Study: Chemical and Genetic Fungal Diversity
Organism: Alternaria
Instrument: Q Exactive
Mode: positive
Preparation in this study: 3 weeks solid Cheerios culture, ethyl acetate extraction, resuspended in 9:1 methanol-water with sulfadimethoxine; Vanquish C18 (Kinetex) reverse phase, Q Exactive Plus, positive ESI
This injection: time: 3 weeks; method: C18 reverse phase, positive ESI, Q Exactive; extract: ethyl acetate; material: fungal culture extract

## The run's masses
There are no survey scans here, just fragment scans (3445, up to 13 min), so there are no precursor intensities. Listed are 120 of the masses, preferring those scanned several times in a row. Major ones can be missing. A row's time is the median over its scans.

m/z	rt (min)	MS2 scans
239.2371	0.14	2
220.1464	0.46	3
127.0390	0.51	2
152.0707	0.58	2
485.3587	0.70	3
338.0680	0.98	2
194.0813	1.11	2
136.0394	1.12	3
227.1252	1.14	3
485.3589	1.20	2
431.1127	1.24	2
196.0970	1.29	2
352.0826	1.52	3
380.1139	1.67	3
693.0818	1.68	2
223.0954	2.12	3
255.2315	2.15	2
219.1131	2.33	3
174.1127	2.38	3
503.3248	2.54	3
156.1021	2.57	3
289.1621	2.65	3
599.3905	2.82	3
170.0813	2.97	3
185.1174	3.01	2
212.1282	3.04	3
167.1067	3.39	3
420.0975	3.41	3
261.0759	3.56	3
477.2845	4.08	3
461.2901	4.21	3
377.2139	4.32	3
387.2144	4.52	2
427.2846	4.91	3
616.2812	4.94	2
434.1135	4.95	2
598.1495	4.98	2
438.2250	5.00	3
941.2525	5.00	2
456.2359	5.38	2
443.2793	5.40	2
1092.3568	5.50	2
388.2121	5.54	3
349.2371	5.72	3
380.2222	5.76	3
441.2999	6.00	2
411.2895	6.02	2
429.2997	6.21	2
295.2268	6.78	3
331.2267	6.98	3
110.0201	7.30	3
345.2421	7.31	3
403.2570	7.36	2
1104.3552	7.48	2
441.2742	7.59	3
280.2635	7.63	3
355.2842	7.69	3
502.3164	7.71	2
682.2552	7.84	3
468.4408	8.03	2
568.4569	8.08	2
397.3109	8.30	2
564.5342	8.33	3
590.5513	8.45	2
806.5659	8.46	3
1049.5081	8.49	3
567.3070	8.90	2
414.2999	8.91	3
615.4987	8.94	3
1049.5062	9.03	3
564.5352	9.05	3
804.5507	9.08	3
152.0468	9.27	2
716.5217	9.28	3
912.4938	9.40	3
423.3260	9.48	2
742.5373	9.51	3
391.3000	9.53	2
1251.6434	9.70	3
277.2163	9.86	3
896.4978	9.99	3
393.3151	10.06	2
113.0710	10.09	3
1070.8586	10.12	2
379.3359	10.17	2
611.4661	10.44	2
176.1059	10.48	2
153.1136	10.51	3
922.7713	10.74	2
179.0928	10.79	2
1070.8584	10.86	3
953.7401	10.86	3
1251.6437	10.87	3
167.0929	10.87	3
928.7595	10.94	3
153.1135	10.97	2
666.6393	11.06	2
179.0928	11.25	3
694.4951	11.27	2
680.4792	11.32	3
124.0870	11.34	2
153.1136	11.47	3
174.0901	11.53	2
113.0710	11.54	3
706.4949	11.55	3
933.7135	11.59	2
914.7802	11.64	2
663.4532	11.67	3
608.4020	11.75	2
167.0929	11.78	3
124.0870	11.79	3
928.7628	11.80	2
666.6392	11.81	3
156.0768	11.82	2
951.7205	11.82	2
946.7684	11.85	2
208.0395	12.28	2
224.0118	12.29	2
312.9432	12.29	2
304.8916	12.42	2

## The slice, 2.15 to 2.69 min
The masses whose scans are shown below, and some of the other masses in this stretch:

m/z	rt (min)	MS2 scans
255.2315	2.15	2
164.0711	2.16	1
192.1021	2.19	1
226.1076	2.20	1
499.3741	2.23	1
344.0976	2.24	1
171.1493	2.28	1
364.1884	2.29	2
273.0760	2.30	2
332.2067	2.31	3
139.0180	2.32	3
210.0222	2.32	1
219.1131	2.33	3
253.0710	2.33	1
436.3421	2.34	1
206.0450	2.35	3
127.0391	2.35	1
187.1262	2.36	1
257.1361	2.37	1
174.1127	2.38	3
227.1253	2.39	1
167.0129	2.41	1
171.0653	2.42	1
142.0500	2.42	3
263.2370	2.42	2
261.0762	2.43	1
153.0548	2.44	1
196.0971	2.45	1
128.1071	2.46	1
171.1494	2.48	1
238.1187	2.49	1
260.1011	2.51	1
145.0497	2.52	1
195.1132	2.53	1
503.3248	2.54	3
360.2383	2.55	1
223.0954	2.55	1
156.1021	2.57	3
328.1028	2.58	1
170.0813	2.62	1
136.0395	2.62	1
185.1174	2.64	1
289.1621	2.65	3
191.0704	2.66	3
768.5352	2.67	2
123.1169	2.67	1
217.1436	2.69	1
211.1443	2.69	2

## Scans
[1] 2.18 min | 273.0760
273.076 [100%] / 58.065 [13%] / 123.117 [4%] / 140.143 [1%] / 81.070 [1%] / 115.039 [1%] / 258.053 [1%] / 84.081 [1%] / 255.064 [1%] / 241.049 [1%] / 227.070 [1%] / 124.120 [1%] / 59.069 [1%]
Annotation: Best ion formula, uncertain: C15H13O5+.

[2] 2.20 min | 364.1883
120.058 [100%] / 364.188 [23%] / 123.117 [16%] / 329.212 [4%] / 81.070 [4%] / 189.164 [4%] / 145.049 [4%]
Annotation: Ion C17H31ClNO5+, likely [M+H]+ of C17H30ClNO5; structure open.
Chance of each structure for C17H30ClNO5 [M+H]+:
  0.18 CC1(C)CC(OC(=O)CCC(=O)OCCO)CC(C)(C)N1CCCl (in silico)
  0.82 other
Annotated peaks:
  364.188 C17H31ClNO5+ (precursor)
  123.117 C9H15+
  120.058 C5H11ClN+
  81.070 C6H9+

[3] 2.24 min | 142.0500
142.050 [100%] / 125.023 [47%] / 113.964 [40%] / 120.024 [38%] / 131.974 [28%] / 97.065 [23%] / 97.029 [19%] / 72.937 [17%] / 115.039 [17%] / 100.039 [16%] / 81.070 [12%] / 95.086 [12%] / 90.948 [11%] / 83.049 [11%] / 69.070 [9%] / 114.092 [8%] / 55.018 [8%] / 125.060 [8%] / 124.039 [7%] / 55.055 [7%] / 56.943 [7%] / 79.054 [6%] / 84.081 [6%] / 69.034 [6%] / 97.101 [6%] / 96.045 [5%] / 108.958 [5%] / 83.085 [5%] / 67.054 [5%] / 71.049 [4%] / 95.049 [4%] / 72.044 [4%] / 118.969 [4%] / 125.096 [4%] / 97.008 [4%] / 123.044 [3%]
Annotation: Ion formula C6H8NO3+; adduct and structure open. This scan alone may not settle the call.

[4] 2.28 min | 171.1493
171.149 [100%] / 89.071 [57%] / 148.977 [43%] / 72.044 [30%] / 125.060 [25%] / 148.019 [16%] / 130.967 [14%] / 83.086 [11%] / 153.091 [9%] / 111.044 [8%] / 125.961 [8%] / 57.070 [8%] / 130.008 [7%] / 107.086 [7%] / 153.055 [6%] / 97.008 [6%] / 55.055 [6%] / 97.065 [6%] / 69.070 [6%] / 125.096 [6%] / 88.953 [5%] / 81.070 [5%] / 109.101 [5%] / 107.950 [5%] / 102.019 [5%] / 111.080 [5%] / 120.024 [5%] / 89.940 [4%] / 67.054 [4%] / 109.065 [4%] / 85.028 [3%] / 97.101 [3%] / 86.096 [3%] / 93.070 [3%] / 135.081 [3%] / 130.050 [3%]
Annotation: Ion C9H19N2O+, likely [M+H]+ of C9H18N2O; structure open.

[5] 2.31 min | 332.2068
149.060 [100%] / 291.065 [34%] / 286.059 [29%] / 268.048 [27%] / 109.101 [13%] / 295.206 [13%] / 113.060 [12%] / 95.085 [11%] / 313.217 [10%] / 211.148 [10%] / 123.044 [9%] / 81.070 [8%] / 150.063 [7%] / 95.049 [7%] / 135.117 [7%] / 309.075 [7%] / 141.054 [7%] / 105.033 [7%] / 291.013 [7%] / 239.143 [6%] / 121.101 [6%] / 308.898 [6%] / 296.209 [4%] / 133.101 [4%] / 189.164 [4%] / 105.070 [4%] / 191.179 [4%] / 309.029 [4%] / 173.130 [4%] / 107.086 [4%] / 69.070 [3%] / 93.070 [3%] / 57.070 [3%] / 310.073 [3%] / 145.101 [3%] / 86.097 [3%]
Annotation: Ion C16H30NO6+, likely [M+NH4]+ of C16H26O6; structure open. This scan alone may not settle the call.
Annotated peaks:
  149.060 C9H9O2+
  141.054 C7H9O3+
  135.117 C10H15+
  123.044 C7H7O2+
  121.101 C9H13+
  113.060 C6H9O2+
  109.101 C8H13+
  105.033 C7H5O+
  95.085 C7H11+
  95.049 C6H7O+
  81.070 C6H9+

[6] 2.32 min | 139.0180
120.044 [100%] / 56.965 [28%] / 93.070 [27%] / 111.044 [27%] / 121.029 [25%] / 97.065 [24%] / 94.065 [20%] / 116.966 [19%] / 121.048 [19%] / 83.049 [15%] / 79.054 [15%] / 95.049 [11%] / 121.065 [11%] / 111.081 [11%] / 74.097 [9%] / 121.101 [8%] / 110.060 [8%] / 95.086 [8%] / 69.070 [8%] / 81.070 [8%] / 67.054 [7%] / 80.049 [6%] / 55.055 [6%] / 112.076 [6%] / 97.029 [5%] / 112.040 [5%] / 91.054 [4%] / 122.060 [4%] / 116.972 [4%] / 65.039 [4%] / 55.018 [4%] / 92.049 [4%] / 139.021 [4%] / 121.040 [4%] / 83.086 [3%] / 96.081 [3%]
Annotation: Fragments with one fitting formula: 55.055 C4H7+.

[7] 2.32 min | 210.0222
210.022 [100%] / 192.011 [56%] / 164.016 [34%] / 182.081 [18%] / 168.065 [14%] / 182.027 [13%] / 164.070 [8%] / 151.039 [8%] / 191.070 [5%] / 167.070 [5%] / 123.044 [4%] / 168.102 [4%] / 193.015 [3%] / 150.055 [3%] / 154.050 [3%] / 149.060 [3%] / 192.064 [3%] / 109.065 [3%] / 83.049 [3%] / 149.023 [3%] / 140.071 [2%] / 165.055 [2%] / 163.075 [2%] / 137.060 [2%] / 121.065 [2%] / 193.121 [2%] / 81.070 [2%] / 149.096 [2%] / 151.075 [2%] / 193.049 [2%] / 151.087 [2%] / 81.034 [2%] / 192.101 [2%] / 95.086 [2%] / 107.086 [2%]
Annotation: Ion C9H8NO3S+, likely [M+H]+ of C9H7NO3S; structure open.
Annotated peaks:
  210.022 C9H8NO3S+ (precursor)
  192.011 C9H6NO2S+ loss of H2O
  182.027 C8H8NO2S+ loss of CO
  164.016 C8H6NOS+ loss of CH2O2
  151.039 C8H7O3+ loss of CHNS
  150.055 C8H8NO2+ loss of COS
  149.023 C8H5O3+ loss of CH3NS
  123.044 C7H7O2+ loss of C2HNOS

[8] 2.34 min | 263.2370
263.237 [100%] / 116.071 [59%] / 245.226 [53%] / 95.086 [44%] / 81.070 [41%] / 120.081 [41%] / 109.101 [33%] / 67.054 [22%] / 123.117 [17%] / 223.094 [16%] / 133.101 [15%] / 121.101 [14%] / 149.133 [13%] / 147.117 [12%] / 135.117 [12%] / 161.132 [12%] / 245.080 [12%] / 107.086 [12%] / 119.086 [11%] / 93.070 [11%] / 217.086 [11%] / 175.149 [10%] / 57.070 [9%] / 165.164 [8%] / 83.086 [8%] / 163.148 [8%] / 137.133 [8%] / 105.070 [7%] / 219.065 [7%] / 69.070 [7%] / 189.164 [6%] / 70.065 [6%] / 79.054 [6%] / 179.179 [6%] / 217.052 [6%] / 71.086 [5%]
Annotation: Mass differences fit H2O to 245.226. Fragments with one fitting formula: 165.164 C12H21+, 163.148 C12H19+, 161.132 C12H17+, 149.133 C11H17+, 147.117 C11H15+, 137.133 C10H17+, 135.117 C10H15+, 133.101 C10H13+, 123.117 C9H15+, 121.101 C9H13+, 119.086 C9H11+, 109.101 C8H13+, 107.086 C8H11+, 105.070 C8H9+, 95.086 C7H11+, 93.070 C7H9+, 83.086 C6H11+, 81.070 C6H9+, 79.054 C6H7+, 71.086 C5H11+, 69.070 C5H9+, 67.054 C5H7+, 57.070 C4H9+.

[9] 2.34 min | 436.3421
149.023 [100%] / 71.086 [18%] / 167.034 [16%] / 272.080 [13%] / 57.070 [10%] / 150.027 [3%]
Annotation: Ion C26H46NO4+, likely [M+NH4]+ of C26H42O4; structure open. Class: Benzene and substituted derivatives.
Chance of each structure for C26H42O4 [M+NH4]+:
  0.11 Dinonyl phthalate, CCCCCCCCCOC(=O)c1ccccc1C(=O)OCCCCCCCCC
  0.05 Octyl decyl phthalate, CCCCCCCCCCOC(=O)c1ccccc1C(=O)OCCCCCCCC
  0.04 1-O-heptyl 2-O-undecyl benzene-1,2-dicarboxylate, CCCCCCCCCCCOC(=O)c1ccccc1C(=O)OCCCCCCC
  0.03 bis(2-ethylheptyl) benzene-1,2-dicarboxylate, CCCCCC(CC)COC(=O)c1ccccc1C(=O)OCC(CC)CCCCC
  0.77 other
Annotated peaks:
  167.034 C8H7O4+
  149.023 C8H5O3+
  71.086 C5H11+
  57.070 C4H9+

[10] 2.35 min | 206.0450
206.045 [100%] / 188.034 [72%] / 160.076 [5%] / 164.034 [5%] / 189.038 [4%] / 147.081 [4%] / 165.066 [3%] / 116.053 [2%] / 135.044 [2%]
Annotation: Best ion formula, uncertain: C10H8NO4+.
Annotated peaks:
  206.045 C10H8NO4+ (precursor)
  188.034 C10H6NO3+ loss of H2O
  164.034 C8H6NO3+ loss of C2H2O

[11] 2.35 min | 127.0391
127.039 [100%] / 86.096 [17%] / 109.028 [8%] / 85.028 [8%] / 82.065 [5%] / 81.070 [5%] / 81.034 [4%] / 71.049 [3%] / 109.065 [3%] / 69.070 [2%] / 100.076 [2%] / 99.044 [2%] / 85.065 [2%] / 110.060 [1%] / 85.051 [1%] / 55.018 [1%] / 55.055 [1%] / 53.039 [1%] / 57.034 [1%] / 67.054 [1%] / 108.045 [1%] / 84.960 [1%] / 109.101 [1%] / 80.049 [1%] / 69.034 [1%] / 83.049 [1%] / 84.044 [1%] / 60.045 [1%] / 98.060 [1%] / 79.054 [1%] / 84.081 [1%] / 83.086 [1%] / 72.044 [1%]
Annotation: Mass differences fit H2O to 109.028, C2H2O to 85.028, CH2O2 to 81.034. Fragments with one fitting formula: 109.028 C6H5O2+, 99.044 C5H7O2+, 85.028 C4H5O2+, 81.034 C5H5O+, 71.049 C4H7O+, 67.054 C5H7+, 57.034 C3H5O+, 55.055 C4H7+, 55.018 C3H3O+, 53.039 C4H5+.

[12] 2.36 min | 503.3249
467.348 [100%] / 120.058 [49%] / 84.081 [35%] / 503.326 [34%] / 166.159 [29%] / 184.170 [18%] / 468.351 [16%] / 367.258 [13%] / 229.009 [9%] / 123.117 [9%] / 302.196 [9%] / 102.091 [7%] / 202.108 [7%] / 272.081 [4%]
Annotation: Mass differences fit HCl to 467.348. Fragments with one fitting formula: 166.159 C11H20N+, 123.117 C9H15+, 102.091 C5H12NO+, 84.081 C5H10N+.

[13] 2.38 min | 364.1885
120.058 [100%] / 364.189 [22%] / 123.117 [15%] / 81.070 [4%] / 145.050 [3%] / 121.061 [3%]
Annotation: Ion C17H31ClNO5+, likely [M+H]+ of C17H30ClNO5; structure open.
Chance of each structure for C17H30ClNO5 [M+H]+:
  0.18 CC1(C)CC(OC(=O)CCC(=O)OCCO)CC(C)(C)N1CCCl (in silico)
  0.82 other
Annotated peaks:
  364.189 C17H31ClNO5+ (precursor)
  123.117 C9H15+
  120.058 C5H11ClN+
  81.070 C6H9+

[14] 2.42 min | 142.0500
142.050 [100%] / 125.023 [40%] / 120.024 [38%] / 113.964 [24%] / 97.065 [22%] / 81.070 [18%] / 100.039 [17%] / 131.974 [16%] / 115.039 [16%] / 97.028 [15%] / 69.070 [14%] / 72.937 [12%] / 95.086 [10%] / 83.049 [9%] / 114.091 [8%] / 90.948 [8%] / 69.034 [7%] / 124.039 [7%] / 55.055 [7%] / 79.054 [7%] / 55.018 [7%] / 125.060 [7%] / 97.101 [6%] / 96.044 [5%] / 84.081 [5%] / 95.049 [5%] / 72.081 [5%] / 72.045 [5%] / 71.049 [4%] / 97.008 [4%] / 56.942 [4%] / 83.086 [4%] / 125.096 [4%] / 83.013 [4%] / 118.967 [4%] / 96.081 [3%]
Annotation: Ion formula C6H8NO3+; adduct and structure open. This scan alone may not settle the call.

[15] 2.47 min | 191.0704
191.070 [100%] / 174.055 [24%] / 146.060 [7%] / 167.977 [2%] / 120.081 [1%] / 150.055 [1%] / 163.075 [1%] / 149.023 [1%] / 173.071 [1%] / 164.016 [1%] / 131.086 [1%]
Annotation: Ion formula C11H11O3+; adduct and structure open. This scan alone may not settle the call.

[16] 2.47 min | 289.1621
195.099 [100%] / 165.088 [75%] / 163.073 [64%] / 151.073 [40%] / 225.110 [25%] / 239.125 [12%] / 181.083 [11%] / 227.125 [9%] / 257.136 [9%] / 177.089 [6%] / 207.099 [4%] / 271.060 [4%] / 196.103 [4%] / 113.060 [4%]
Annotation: [M+H]+ of C10H20N6O4; a weak lead is COCNc1nc(NCOC)nc(N(CO)COC)n1 or something close to it.
Chance of each structure for C10H20N6O4 [M+H]+:
  0.33 COCNc1nc(NCOC)nc(N(CO)COC)n1
  0.23 COCN(CO)c1nc(N)nc(N(COC)COC)n1
  0.44 other
Annotated peaks:
  257.136 C9H17N6O3+ loss of CH4O
  239.125 C9H15N6O2+
  227.125 C8H15N6O2+ loss of C2H6O2
  225.110 C8H13N6O2+
  207.099 C8H11N6O+
  195.099 C7H11N6O+
  177.089 C7H9N6+

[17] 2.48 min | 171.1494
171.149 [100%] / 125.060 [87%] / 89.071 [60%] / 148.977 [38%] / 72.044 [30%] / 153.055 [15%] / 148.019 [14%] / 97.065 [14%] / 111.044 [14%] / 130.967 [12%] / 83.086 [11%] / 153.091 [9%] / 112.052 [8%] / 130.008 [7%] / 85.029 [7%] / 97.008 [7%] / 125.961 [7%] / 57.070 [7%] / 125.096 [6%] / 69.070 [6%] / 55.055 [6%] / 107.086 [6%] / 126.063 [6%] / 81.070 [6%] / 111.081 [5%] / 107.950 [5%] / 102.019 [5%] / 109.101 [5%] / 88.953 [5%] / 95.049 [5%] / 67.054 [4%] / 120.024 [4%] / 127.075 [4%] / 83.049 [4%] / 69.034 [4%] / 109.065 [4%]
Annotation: Ion formula C9H19N2O+; adduct and structure open. This scan alone may not settle the call.

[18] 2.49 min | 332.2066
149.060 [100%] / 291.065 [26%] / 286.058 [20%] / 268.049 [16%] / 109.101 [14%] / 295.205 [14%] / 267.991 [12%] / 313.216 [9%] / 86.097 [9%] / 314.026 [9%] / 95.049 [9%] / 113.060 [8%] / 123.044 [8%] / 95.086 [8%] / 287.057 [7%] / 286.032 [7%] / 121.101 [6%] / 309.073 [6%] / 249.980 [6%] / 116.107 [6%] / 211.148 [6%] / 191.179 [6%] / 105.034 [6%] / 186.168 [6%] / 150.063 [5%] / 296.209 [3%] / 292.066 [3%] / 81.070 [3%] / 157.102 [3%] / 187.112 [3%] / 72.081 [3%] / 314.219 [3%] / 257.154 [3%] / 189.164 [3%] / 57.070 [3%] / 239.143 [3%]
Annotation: Ion C16H30NO6+, likely [M+NH4]+ of C16H26O6; structure open. This scan alone may not settle the call.
Annotated peaks:
  191.179 C14H23+
  149.060 C9H9O2+
  123.044 C7H7O2+
  121.101 C9H13+
  113.060 C6H9O2+
  109.101 C8H13+
  105.034 C7H5O+
  95.086 C7H11+
  95.049 C6H7O+

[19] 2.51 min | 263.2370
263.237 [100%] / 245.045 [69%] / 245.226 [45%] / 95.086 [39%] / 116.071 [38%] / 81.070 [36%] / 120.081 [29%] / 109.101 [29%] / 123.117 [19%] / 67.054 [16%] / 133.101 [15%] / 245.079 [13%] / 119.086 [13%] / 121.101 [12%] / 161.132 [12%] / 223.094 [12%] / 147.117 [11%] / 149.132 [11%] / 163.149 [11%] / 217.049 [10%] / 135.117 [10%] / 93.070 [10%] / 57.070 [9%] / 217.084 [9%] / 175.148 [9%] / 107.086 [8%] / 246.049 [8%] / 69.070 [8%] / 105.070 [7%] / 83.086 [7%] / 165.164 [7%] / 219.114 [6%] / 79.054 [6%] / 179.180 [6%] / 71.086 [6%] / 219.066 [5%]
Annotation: Mass differences fit H2O to 245.226. Fragments with one fitting formula: 165.164 C12H21+, 163.149 C12H19+, 161.132 C12H17+, 149.132 C11H17+, 147.117 C11H15+, 135.117 C10H15+, 133.101 C10H13+, 123.117 C9H15+, 121.101 C9H13+, 119.086 C9H11+, 109.101 C8H13+, 107.086 C8H11+, 105.070 C8H9+, 95.086 C7H11+, 93.070 C7H9+, 83.086 C6H11+, 81.070 C6H9+, 79.054 C6H7+, 71.086 C5H11+, 69.070 C5H9+, 67.054 C5H7+, 57.070 C4H9+.

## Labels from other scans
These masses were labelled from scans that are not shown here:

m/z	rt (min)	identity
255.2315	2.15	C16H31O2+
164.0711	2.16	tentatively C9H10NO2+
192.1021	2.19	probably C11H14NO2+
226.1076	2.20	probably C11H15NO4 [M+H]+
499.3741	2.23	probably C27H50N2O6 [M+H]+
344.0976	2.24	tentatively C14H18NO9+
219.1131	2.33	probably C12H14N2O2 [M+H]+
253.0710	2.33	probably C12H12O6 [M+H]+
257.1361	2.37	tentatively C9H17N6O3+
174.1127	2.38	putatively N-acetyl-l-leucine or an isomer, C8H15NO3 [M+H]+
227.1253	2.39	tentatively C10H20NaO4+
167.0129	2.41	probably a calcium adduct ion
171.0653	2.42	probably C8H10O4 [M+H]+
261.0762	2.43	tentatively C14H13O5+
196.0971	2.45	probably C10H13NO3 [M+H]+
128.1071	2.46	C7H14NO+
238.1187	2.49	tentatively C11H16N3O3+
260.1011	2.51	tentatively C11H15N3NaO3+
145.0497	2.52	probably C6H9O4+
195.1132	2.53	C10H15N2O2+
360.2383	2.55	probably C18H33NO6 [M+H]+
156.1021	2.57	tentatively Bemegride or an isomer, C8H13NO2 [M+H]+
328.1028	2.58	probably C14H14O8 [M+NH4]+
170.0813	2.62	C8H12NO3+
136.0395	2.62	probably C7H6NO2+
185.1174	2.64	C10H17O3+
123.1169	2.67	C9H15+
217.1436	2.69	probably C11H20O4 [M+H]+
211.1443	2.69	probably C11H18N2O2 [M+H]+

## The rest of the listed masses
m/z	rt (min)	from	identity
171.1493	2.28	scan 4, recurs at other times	probably C9H18N2O [M+H]+ (perhaps background, or a peak's tail)
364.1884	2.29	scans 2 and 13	probably C17H30ClNO5 [M+H]+
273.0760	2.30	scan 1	tentatively C15H13O5+
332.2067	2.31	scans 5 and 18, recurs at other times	probably C16H26O6 [M+NH4]+ (perhaps background, or a peak's tail)
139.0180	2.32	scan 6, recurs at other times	not assigned (perhaps background, or a peak's tail)
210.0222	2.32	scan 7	probably C9H7NO3S [M+H]+
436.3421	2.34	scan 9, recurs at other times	probably C26H42O4 [M+NH4]+ (perhaps background, or a peak's tail)
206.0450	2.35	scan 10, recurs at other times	tentatively C10H8NO4+ (perhaps background, or a peak's tail)
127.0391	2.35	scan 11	not assigned
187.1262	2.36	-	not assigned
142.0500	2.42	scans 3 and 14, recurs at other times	probably C6H8NO3+ (perhaps background, or a peak's tail)
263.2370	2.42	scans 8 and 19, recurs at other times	not assigned (perhaps background, or a peak's tail)
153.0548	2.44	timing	probably [M+H-H2O]+ of the molecule that gives 171.0653 (C8H10O4)
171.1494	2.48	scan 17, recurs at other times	probably C9H19N2O+ (perhaps background, or a peak's tail)
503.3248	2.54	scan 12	not assigned
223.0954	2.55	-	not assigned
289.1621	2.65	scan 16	tentatively COCNc1nc(NCOC)nc(N(CO)COC)n1 or an isomer, C10H20N6O4 [M+H]+, usually a lab contaminant
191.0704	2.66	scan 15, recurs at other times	probably C11H11O3+ (perhaps background, or a peak's tail)
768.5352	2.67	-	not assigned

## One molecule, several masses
- At 2.42 min, 2 masses probably come from one molecule, C8H10O4: 171.0653 [M+H]+ and 153.0548 [M+H-H2O]+.